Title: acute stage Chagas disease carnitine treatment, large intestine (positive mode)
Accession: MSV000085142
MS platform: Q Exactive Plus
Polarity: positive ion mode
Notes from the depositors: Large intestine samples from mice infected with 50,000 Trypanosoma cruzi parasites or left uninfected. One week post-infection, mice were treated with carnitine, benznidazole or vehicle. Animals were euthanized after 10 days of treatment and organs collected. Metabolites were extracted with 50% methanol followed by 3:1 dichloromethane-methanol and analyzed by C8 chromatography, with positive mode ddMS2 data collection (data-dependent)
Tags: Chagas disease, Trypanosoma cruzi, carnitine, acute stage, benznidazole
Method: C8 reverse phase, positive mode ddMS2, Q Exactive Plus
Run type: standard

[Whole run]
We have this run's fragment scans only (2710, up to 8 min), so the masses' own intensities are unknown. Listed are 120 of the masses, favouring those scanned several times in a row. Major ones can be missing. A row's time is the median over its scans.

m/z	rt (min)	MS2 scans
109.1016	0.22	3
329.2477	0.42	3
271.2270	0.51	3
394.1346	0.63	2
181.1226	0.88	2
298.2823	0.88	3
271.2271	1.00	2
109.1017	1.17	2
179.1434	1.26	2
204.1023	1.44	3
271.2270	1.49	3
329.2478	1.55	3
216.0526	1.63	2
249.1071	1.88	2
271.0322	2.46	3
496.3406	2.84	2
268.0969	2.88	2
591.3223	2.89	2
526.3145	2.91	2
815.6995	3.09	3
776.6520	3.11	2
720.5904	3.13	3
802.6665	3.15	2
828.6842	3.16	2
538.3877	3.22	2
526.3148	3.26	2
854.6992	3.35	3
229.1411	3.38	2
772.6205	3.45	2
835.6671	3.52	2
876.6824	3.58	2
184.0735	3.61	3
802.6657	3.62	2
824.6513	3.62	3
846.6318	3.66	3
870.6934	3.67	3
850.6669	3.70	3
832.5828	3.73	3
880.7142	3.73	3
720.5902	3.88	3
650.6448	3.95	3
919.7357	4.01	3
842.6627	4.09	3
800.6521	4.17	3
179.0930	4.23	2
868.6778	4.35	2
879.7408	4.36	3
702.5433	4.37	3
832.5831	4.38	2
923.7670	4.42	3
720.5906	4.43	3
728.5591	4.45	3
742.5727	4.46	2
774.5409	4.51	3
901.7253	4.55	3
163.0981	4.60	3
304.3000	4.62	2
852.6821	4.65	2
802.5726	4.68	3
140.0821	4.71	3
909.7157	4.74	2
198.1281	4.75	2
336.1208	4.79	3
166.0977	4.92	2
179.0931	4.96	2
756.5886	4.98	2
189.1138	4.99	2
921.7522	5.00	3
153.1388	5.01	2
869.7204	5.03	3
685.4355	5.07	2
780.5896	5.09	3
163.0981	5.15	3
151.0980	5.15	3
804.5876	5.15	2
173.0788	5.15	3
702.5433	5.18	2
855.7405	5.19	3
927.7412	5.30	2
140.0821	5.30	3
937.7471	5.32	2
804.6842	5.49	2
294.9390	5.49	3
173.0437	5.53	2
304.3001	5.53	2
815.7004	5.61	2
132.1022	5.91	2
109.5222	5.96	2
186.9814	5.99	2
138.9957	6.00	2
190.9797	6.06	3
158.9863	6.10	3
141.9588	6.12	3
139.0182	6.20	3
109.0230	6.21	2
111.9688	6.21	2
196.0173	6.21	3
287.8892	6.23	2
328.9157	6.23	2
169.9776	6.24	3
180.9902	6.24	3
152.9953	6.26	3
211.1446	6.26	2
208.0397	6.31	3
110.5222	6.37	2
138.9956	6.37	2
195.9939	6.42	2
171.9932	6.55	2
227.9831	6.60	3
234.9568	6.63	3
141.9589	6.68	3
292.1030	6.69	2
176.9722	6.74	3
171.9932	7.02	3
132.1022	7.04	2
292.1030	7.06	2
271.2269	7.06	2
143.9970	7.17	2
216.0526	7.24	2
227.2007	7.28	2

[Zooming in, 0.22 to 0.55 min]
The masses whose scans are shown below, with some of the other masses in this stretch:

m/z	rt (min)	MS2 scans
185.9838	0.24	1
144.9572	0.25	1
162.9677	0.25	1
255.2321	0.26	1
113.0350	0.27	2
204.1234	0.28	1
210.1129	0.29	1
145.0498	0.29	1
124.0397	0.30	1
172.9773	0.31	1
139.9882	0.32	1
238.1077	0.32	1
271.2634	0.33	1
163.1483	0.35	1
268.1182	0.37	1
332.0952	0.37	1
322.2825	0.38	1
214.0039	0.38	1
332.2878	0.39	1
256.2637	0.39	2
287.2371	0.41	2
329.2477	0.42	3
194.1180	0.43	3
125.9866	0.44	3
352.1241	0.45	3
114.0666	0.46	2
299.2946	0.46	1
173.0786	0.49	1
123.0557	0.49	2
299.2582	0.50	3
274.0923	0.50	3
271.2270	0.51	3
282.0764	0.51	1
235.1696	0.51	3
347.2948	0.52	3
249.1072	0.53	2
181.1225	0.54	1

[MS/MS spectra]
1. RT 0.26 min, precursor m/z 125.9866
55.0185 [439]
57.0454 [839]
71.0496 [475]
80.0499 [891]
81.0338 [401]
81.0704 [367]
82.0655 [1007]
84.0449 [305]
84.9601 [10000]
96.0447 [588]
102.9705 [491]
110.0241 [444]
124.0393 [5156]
No annotation.

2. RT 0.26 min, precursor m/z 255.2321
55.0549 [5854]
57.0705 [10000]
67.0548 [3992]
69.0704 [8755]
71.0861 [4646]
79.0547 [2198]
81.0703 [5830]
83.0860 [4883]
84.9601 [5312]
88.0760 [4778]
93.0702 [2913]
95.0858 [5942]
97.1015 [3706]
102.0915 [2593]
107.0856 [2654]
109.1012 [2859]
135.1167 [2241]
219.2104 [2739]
Neutral losses: 2 H2O to 219.2104. Fragments with one fitting formula: 109.1012 C8H13+, 97.1015 C7H13+, 95.0858 C7H11+, 83.0860 C6H11+, 81.0703 C6H9+, 71.0861 C5H11+, 69.0704 C5H9+, 67.0548 C5H7+.

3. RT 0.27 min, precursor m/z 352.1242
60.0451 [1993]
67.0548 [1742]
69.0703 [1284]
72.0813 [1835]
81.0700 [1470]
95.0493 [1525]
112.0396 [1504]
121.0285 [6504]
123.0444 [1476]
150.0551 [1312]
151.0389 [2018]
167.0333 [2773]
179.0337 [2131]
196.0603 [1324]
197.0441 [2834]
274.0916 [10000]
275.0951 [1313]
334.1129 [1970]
Likely formula C13H21NO10 ([M+H]+, ion C13H22NO10+). Likely class: Organooxygen compounds.
Fragment ions:
  60.0451: C2H6NO+
  67.0548: C5H7+
  69.0703: C5H9+
  72.0813: C4H10N+
  81.0700: C6H9+
  95.0493: C6H7O+
  112.0396: C5H6NO2+
  121.0285: C7H5O2+
  123.0444: C7H7O2+
  150.0551: C8H8NO2+
  151.0389: C8H7O3+
  167.0333: C8H7O4+
  179.0337: C9H7O4+
  334.1129: C13H20NO9+ (loss of H2O)
Ranked candidates for C13H21NO10 [M+H]+:
  N-Acetyl-9-O-acetylneuraminic acid, CC(=O)NC1C(O)CC(O)(C(=O)O)OC1C(O)C(O)COC(C)=O (12%)
  CC(=O)NC1C(OC(C)=O)CC(O)(C(=O)O)OC1C(O)C(O)CO (10%)
  7-O-Acetyl-N-acetylneuraminic acid, CC(=O)NC1C(O)CC(O)(C(=O)O)OC1C(OC(C)=O)C(O)CO (4%)
  CC(=O)NC1C(O)CC(OC(C)=O)(C(=O)O)OC1C(O)C(O)CO (3%)
  not listed (71%)

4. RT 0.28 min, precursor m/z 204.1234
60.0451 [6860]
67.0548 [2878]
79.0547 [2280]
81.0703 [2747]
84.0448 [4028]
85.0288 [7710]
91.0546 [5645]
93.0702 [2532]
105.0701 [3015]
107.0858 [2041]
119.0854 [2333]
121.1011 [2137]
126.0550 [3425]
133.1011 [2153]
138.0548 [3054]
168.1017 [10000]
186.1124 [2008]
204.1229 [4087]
The ion is C9H18NO4+.
Fragment ions:
  60.0451: C2H6NO+
  67.0548: C5H7+
  79.0547: C6H7+
  81.0703: C6H9+
  84.0448: C4H6NO+
  85.0288: C4H5O2+
  91.0546: C7H7+
  93.0702: C7H9+
  105.0701: C8H9+
  107.0858: C8H11+
  126.0550: C6H8NO2+
  138.0548: C7H8NO2+
  168.1017: C9H14NO2+ (loss of 2 H2O)
  186.1124: C9H16NO3+ (loss of H2O)
  204.1229: precursor
Ranked candidates for C9H19NO5 [M+H-H2O]+:
  3,4,5,6-tetrahydroxy-2-(propan-2-ylamino)hexanal, CC(C)NC(C=O)C(O)C(O)C(O)CO (20%)
  2-(hydroxymethyl)-6-(propan-2-ylamino)oxane-3,4,5-triol, CC(C)NC1OC(CO)C(O)C(O)C1O (6%)
  not listed (74%)

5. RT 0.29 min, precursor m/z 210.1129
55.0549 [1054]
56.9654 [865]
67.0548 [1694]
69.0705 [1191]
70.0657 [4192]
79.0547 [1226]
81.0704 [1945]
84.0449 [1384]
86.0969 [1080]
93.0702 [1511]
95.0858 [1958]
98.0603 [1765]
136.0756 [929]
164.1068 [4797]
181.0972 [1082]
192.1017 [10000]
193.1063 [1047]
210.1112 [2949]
Likely formula C11H15NO3 ([M+H]+, ion C11H16NO3+).
Fragment ions:
  55.0549: C4H7+
  67.0548: C5H7+
  69.0705: C5H9+
  70.0657: C4H8N+
  79.0547: C6H7+
  81.0704: C6H9+
  84.0449: C4H6NO+
  86.0969: C5H12N+
  93.0702: C7H9+
  95.0858: C7H11+
  98.0603: C5H8NO+
  136.0756: C8H10NO+ (loss of C3H6O2)
  164.1068: C10H14NO+ (loss of CH2O2)
  192.1017: C11H14NO2+ (loss of H2O)
  210.1112: precursor
Ranked candidates for C11H15NO3 [M+H]+:
  CN1C(=O)C2(C)C3CCC(O3)C2(C)C1=O (24%)
  C=CC1C(O)OC=C2C(=O)N(C)CCC21 (7%)
  O=C1C=CC2CC1(O)C1CCCCN1O2 (5%)
  not listed (64%)

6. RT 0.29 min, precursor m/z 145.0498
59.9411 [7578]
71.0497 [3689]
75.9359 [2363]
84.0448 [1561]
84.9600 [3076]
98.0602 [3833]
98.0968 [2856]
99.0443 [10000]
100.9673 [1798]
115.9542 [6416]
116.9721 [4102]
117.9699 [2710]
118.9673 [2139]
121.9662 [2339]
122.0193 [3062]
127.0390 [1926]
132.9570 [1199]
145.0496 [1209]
Neutral losses: H2O to 127.0390, CH2O2 to 99.0443, C2H2O3 to 71.0497. Fragments with one fitting formula: 127.0390 C6H7O3+, 99.0443 C5H7O2+, 84.0448 C4H6NO+, 71.0497 C4H7O+. Often a marker: 84.0448 (glutamate or glutamine fragment); isomers are possible.

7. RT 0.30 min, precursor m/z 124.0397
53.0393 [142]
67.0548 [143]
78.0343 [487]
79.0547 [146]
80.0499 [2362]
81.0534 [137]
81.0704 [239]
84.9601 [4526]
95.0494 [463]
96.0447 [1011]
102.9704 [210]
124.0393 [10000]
The ion is C6H6NO2+.

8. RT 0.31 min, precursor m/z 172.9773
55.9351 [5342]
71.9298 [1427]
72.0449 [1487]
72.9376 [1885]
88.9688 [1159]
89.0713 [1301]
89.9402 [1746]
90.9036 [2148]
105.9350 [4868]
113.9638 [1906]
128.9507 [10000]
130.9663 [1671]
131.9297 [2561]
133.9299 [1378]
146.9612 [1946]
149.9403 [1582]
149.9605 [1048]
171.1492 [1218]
Likely inorganic or metal-containing ion.

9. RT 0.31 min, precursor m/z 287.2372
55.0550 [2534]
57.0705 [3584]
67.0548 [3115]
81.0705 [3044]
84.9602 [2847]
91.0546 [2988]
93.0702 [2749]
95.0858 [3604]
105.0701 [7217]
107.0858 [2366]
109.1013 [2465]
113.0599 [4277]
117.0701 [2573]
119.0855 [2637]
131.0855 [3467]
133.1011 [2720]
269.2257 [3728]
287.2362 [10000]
Fragments with one fitting formula: 133.1011 C10H13+, 131.0855 C10H11+, 119.0855 C9H11+, 117.0701 C9H9+, 109.1013 C8H13+, 107.0858 C8H11+, 105.0701 C8H9+, 95.0858 C7H11+, 93.0702 C7H9+, 91.0546 C7H7+, 81.0705 C6H9+, 67.0548 C5H7+. Often a marker: 91.0546 (benzyl or tropylium); isomers are possible.

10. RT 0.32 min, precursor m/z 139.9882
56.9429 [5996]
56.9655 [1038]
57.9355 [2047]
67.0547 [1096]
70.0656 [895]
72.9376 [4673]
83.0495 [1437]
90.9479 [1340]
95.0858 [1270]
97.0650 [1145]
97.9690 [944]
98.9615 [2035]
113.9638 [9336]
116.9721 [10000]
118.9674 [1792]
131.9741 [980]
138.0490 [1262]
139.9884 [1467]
Likely inorganic or metal-containing ion.

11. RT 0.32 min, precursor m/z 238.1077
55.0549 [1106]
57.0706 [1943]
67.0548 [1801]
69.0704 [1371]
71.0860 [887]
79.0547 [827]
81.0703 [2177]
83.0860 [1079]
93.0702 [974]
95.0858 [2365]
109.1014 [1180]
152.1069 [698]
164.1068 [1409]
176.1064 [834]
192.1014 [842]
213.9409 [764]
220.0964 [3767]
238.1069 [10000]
Likely formula C12H15NO4 ([M+H]+, ion C12H16NO4+).
Fragment ions:
  55.0549: C4H7+
  57.0706: C4H9+
  67.0548: C5H7+
  69.0704: C5H9+
  71.0860: C5H11+
  79.0547: C6H7+
  81.0703: C6H9+
  83.0860: C6H11+
  93.0702: C7H9+
  95.0858: C7H11+
  109.1014: C8H13+
  152.1069: C9H14NO+ (loss of C3H2O3)
  164.1068: C10H14NO+ (loss of C2H2O3)
  176.1064: C11H14NO+ (loss of CH2O3)
  192.1014: C11H14NO2+ (loss of CH2O2)
  220.0964: C12H14NO3+ (loss of H2O)
  238.1069: precursor

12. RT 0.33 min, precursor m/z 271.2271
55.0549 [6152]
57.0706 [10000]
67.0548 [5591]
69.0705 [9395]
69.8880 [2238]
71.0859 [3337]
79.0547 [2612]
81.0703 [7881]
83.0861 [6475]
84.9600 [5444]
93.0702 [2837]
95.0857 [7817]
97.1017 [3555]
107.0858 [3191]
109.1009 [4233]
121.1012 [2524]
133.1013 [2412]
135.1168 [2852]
The ion is C16H31O3+.
Fragment ions:
  55.0549: C4H7+
  57.0706: C4H9+
  67.0548: C5H7+
  69.0705: C5H9+
  71.0859: C5H11+
  79.0547: C6H7+
  81.0703: C6H9+
  83.0861: C6H11+
  93.0702: C7H9+
  95.0857: C7H11+
  97.1017: C7H13+
  107.0858: C8H11+
  109.1009: C8H13+
  121.1012: C9H13+
  133.1013: C10H13+
  135.1168: C10H15+

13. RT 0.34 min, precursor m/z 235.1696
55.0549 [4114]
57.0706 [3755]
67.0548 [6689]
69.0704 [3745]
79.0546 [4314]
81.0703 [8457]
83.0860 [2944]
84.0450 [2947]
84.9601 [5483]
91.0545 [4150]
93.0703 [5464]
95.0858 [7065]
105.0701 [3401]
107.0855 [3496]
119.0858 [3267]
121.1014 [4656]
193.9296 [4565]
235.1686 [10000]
Fragments with one fitting formula: 121.1014 C9H13+, 119.0858 C9H11+, 107.0855 C8H11+, 105.0701 C8H9+, 95.0858 C7H11+, 93.0703 C7H9+, 91.0545 C7H7+, 83.0860 C6H11+, 81.0703 C6H9+, 79.0546 C6H7+, 69.0704 C5H9+, 67.0548 C5H7+, 55.0549 C4H7+. Often a marker: 91.0545 (benzyl or tropylium); isomers are possible.

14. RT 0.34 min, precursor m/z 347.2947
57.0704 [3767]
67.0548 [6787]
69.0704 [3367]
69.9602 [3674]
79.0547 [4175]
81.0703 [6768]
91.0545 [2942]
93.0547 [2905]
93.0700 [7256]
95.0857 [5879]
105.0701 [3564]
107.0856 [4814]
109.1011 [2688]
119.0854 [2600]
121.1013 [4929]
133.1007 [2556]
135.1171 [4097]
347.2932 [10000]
Probably FA 23:4, C23H38O2, as [M+H]+.
Fragment ions:
  57.0704: C4H9+
  67.0548: C5H7+
  69.0704: C5H9+
  79.0547: C6H7+
  81.0703: C6H9+
  91.0545: C7H7+
  93.0700: C7H9+
  95.0857: C7H11+
  105.0701: C8H9+
  107.0856: C8H11+
  109.1011: C8H13+
  119.0854: C9H11+
  121.1013: C9H13+
  133.1007: C10H13+
  135.1171: C10H15+
  347.2932: precursor

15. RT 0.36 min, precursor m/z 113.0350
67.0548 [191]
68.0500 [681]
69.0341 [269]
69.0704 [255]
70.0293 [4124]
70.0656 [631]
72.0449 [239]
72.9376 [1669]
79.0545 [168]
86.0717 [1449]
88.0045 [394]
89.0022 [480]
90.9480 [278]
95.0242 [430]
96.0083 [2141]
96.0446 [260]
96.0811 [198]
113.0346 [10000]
Tentatively Uracil, O=c1cc[nH]c(=O)[nH]1 or a related isomer (C4H4N2O2, [M+H]+). Likely class: Diazines.
Fragment ions:
  70.0293: C3H4NO+ (loss of HNCO)
  95.0242: C4H3N2O+ (loss of H2O)
  96.0083: C4H2NO2+ (loss of NH3)
  113.0346: precursor
Ranked candidates for C4H4N2O2 [M+H]+:
  Uracil, O=c1cc[nH]c(=O)[nH]1 (40%)
  not listed (60%)

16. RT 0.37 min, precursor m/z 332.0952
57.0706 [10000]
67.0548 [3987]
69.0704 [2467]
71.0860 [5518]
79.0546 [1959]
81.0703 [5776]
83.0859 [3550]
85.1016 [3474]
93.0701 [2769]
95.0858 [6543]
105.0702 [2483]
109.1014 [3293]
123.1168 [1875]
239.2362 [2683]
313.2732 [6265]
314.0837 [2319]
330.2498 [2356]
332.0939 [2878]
Tentatively N-acetylneuraminate, CC(=O)NC1C(O)CC(O)(C(=O)O)OC1C(O)C(O)CO or a related isomer (C11H19NO9, [M+Na]+). A better scan would help confirm this.
Fragment ions:
  57.0706: C4H9+
  67.0548: C5H7+
  69.0704: C5H9+
  71.0860: C5H11+
  79.0546: C6H7+
  81.0703: C6H9+
  83.0859: C6H11+
  85.1016: C6H13+
  93.0701: C7H9+
  95.0858: C7H11+
  105.0702: C8H9+
  109.1014: C8H13+
  123.1168: C9H15+
  332.0939: precursor
Ranked candidates for C11H19NO9 [M+Na]+:
  N-acetylneuraminate, CC(=O)NC1C(O)CC(O)(C(=O)O)OC1C(O)C(O)CO (13%)
  Aceneuramic acid, CC(=O)NC(C(O)CC(=O)C(=O)O)C(O)C(O)C(O)CO (3%)
  not listed (84%)

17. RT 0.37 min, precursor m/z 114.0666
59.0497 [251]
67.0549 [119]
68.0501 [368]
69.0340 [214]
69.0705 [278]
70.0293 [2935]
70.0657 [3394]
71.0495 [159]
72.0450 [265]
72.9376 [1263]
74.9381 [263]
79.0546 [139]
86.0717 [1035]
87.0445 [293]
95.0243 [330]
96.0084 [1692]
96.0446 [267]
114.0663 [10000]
Best ion formula, uncertain: C4H8N3O+.

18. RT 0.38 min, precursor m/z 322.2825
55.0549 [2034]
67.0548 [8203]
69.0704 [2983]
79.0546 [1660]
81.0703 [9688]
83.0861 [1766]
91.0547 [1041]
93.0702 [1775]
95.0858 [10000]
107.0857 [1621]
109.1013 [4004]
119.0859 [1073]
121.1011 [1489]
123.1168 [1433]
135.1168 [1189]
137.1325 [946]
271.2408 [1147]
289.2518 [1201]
Fragments with one fitting formula: 121.1011 C9H13+, 119.0859 C9H11+, 109.1013 C8H13+, 107.0857 C8H11+, 95.0858 C7H11+, 93.0702 C7H9+, 91.0547 C7H7+, 83.0861 C6H11+, 81.0703 C6H9+, 79.0546 C6H7+, 69.0704 C5H9+, 67.0548 C5H7+.

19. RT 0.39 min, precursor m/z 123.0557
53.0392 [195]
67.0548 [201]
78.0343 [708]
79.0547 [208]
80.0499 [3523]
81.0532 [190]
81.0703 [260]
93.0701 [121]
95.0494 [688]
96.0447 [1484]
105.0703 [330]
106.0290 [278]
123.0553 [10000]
Formula C6H6N2O, ion [M+H]+. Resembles Nicotinamide (NC(=O)c1cccnc1) but not peak for peak; possibly an isomer. Alternative with the same formula: Isonicotinamide (NC(=O)c1ccncc1).
Fragment ions:
  53.0392: C4H5+ (loss of C2H2N2O)
  78.0343: C5H4N+ (loss of CH3NO)
  80.0499: C5H6N+ (loss of HNCO)
  96.0447: C5H6NO+ (loss of HCN)
  106.0290: C6H4NO+ (loss of NH3)
  123.0553: precursor

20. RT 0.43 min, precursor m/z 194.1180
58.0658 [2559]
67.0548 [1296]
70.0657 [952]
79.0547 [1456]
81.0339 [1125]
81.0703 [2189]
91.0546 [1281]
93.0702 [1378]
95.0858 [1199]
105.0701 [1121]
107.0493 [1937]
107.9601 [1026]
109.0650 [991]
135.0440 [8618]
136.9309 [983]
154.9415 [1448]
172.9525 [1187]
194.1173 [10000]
The ion is C11H16NO2+.
Fragment ions:
  58.0658: C3H8N+
  67.0548: C5H7+
  70.0657: C4H8N+
  79.0547: C6H7+
  81.0339: C5H5O+
  81.0703: C6H9+
  91.0546: C7H7+
  93.0702: C7H9+
  95.0858: C7H11+ (loss of C4H5NO2)
  105.0701: C8H9+ (loss of C3H7NO2)
  107.0493: C7H7O+ (loss of C4H9NO)
  109.0650: C7H9O+ (loss of C4H7NO)
  135.0440: C8H7O2+ (loss of C3H9N)
  194.1173: precursor
Ranked candidates for C11H16NO2 [M]+:
  (4-carboxyphenyl)methyl-trimethylazanium, C[N+](C)(C)Cc1ccc(C(=O)O)cc1 (13%)
  not listed (87%)

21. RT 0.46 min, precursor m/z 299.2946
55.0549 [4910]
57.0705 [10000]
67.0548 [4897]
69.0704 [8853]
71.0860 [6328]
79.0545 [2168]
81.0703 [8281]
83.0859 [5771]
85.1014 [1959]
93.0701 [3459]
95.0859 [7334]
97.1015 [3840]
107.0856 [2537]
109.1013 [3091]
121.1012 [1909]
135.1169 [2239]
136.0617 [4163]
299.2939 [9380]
Likely formula C19H38O2 ([M+H]+, ion C19H39O2+).
Fragment ions:
  55.0549: C4H7+
  57.0705: C4H9+
  67.0548: C5H7+
  69.0704: C5H9+
  71.0860: C5H11+
  79.0545: C6H7+
  81.0703: C6H9+
  83.0859: C6H11+
  85.1014: C6H13+
  93.0701: C7H9+
  95.0859: C7H11+
  97.1015: C7H13+
  107.0856: C8H11+
  109.1013: C8H13+
  121.1012: C9H13+
  135.1169: C10H15+
  299.2939: precursor

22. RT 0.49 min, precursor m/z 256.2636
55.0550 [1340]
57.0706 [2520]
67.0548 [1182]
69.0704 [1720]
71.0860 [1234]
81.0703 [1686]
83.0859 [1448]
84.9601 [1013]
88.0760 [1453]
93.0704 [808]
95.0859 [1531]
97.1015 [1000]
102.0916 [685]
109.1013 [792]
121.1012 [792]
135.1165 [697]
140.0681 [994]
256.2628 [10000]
The ion is C16H34NO+.
Fragment ions:
  55.0550: C4H7+
  57.0706: C4H9+
  67.0548: C5H7+
  69.0704: C5H9+
  71.0860: C5H11+
  81.0703: C6H9+
  83.0859: C6H11+
  93.0704: C7H9+
  95.0859: C7H11+
  97.1015: C7H13+
  109.1013: C8H13+
  121.1012: C9H13+
  135.1165: C10H15+
  256.2628: precursor

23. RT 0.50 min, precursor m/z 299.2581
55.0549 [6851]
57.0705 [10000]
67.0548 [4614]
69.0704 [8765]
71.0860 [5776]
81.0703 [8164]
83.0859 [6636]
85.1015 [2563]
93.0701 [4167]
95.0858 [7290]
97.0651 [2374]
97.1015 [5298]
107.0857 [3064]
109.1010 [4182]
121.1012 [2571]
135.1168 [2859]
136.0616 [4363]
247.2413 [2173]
The ion is C18H35O3+.
Fragment ions:
  55.0549: C4H7+
  57.0705: C4H9+
  67.0548: C5H7+
  69.0704: C5H9+
  71.0860: C5H11+
  81.0703: C6H9+
  83.0859: C6H11+
  85.1015: C6H13+
  93.0701: C7H9+
  95.0858: C7H11+
  97.0651: C6H9O+
  97.1015: C7H13+
  107.0857: C8H11+
  109.1010: C8H13+
  121.1012: C9H13+
  135.1168: C10H15+

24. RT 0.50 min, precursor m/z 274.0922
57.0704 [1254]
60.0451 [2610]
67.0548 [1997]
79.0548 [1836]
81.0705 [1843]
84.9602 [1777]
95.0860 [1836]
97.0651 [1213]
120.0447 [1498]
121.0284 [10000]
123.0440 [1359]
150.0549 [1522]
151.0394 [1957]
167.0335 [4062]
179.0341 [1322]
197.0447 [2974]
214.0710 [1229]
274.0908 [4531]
The ion is C11H16NO7+. Possibly formed in the source.
Fragment ions:
  57.0704: C4H9+
  60.0451: C2H6NO+
  67.0548: C5H7+
  79.0548: C6H7+
  81.0705: C6H9+
  95.0860: C7H11+
  97.0651: C6H9O+
  120.0447: C7H6NO+
  121.0284: C7H5O2+
  123.0440: C7H7O2+
  150.0549: C8H8NO2+
  151.0394: C8H7O3+
  167.0335: C8H7O4+
  179.0341: C9H7O4+
  197.0447: C9H9O5+ (loss of C2H7NO2)
  214.0710: C9H12NO5+ (loss of C2H4O2)
  274.0908: precursor

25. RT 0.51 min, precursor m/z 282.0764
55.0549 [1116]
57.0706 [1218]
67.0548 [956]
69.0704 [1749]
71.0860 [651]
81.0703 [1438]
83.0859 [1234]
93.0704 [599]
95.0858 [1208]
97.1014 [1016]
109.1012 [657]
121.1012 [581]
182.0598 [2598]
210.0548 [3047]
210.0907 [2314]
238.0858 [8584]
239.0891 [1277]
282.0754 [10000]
Likely formula C16H11NO4 ([M+H]+, ion C16H12NO4+).

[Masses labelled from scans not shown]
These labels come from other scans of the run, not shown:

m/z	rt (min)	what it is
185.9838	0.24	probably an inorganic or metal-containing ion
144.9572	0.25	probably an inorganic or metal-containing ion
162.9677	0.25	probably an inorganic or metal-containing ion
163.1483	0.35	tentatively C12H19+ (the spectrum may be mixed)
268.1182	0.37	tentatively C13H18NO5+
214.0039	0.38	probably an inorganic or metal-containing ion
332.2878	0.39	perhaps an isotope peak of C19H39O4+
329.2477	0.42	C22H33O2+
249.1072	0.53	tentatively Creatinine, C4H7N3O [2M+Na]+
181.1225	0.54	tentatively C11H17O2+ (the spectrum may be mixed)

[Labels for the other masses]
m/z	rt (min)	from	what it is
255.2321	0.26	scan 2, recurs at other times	unknown (perhaps background, or a peak's tail)
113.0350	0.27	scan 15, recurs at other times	tentatively Uracil or an isomer, C4H4N2O2 [M+H]+ (perhaps background, or a peak's tail)
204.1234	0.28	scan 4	C9H18NO4+
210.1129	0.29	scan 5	probably C11H15NO3 [M+H]+
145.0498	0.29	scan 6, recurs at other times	unknown (perhaps background, or a peak's tail)
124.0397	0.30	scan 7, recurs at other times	probably C6H6NO2+ (perhaps background, or a peak's tail)
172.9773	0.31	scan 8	probably an inorganic or metal-containing ion
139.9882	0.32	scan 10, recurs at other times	probably an inorganic or metal-containing ion (perhaps background, or a peak's tail)
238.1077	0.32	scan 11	probably C12H15NO4 [M+H]+
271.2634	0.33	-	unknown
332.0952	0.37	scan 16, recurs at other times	tentatively N-acetylneuraminate or an isomer, C11H19NO9 [M+Na]+ (perhaps background, or a peak's tail)
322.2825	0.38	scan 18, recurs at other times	unknown (perhaps background, or a peak's tail)
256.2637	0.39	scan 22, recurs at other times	C16H34NO+ (perhaps background, or a peak's tail)
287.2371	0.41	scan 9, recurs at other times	unknown (perhaps background, or a peak's tail)
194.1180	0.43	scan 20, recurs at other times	C11H16NO2+ (perhaps background, or a peak's tail)
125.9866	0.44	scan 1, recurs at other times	unknown (perhaps background, or a peak's tail)
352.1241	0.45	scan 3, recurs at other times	probably C13H21NO10 [M+H]+ (perhaps background, or a peak's tail)
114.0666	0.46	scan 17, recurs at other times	tentatively C4H8N3O+ (perhaps background, or a peak's tail)
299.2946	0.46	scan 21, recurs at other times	probably C19H38O2 [M+H]+ (perhaps background, or a peak's tail)
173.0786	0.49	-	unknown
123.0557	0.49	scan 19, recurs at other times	tentatively Nicotinamide or an isomer, C6H6N2O [M+H]+ (perhaps background, or a peak's tail)
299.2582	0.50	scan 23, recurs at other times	C18H35O3+ (perhaps background, or a peak's tail)
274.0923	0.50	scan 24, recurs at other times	C11H16NO7+ (perhaps background, or a peak's tail)
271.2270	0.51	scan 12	C16H31O3+
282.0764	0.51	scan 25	probably C16H11NO4 [M+H]+
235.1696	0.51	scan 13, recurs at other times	unknown (perhaps background, or a peak's tail)
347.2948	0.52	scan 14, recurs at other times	likely FA 23:4, C23H38O2 [M+H]+ (perhaps background, or a peak's tail)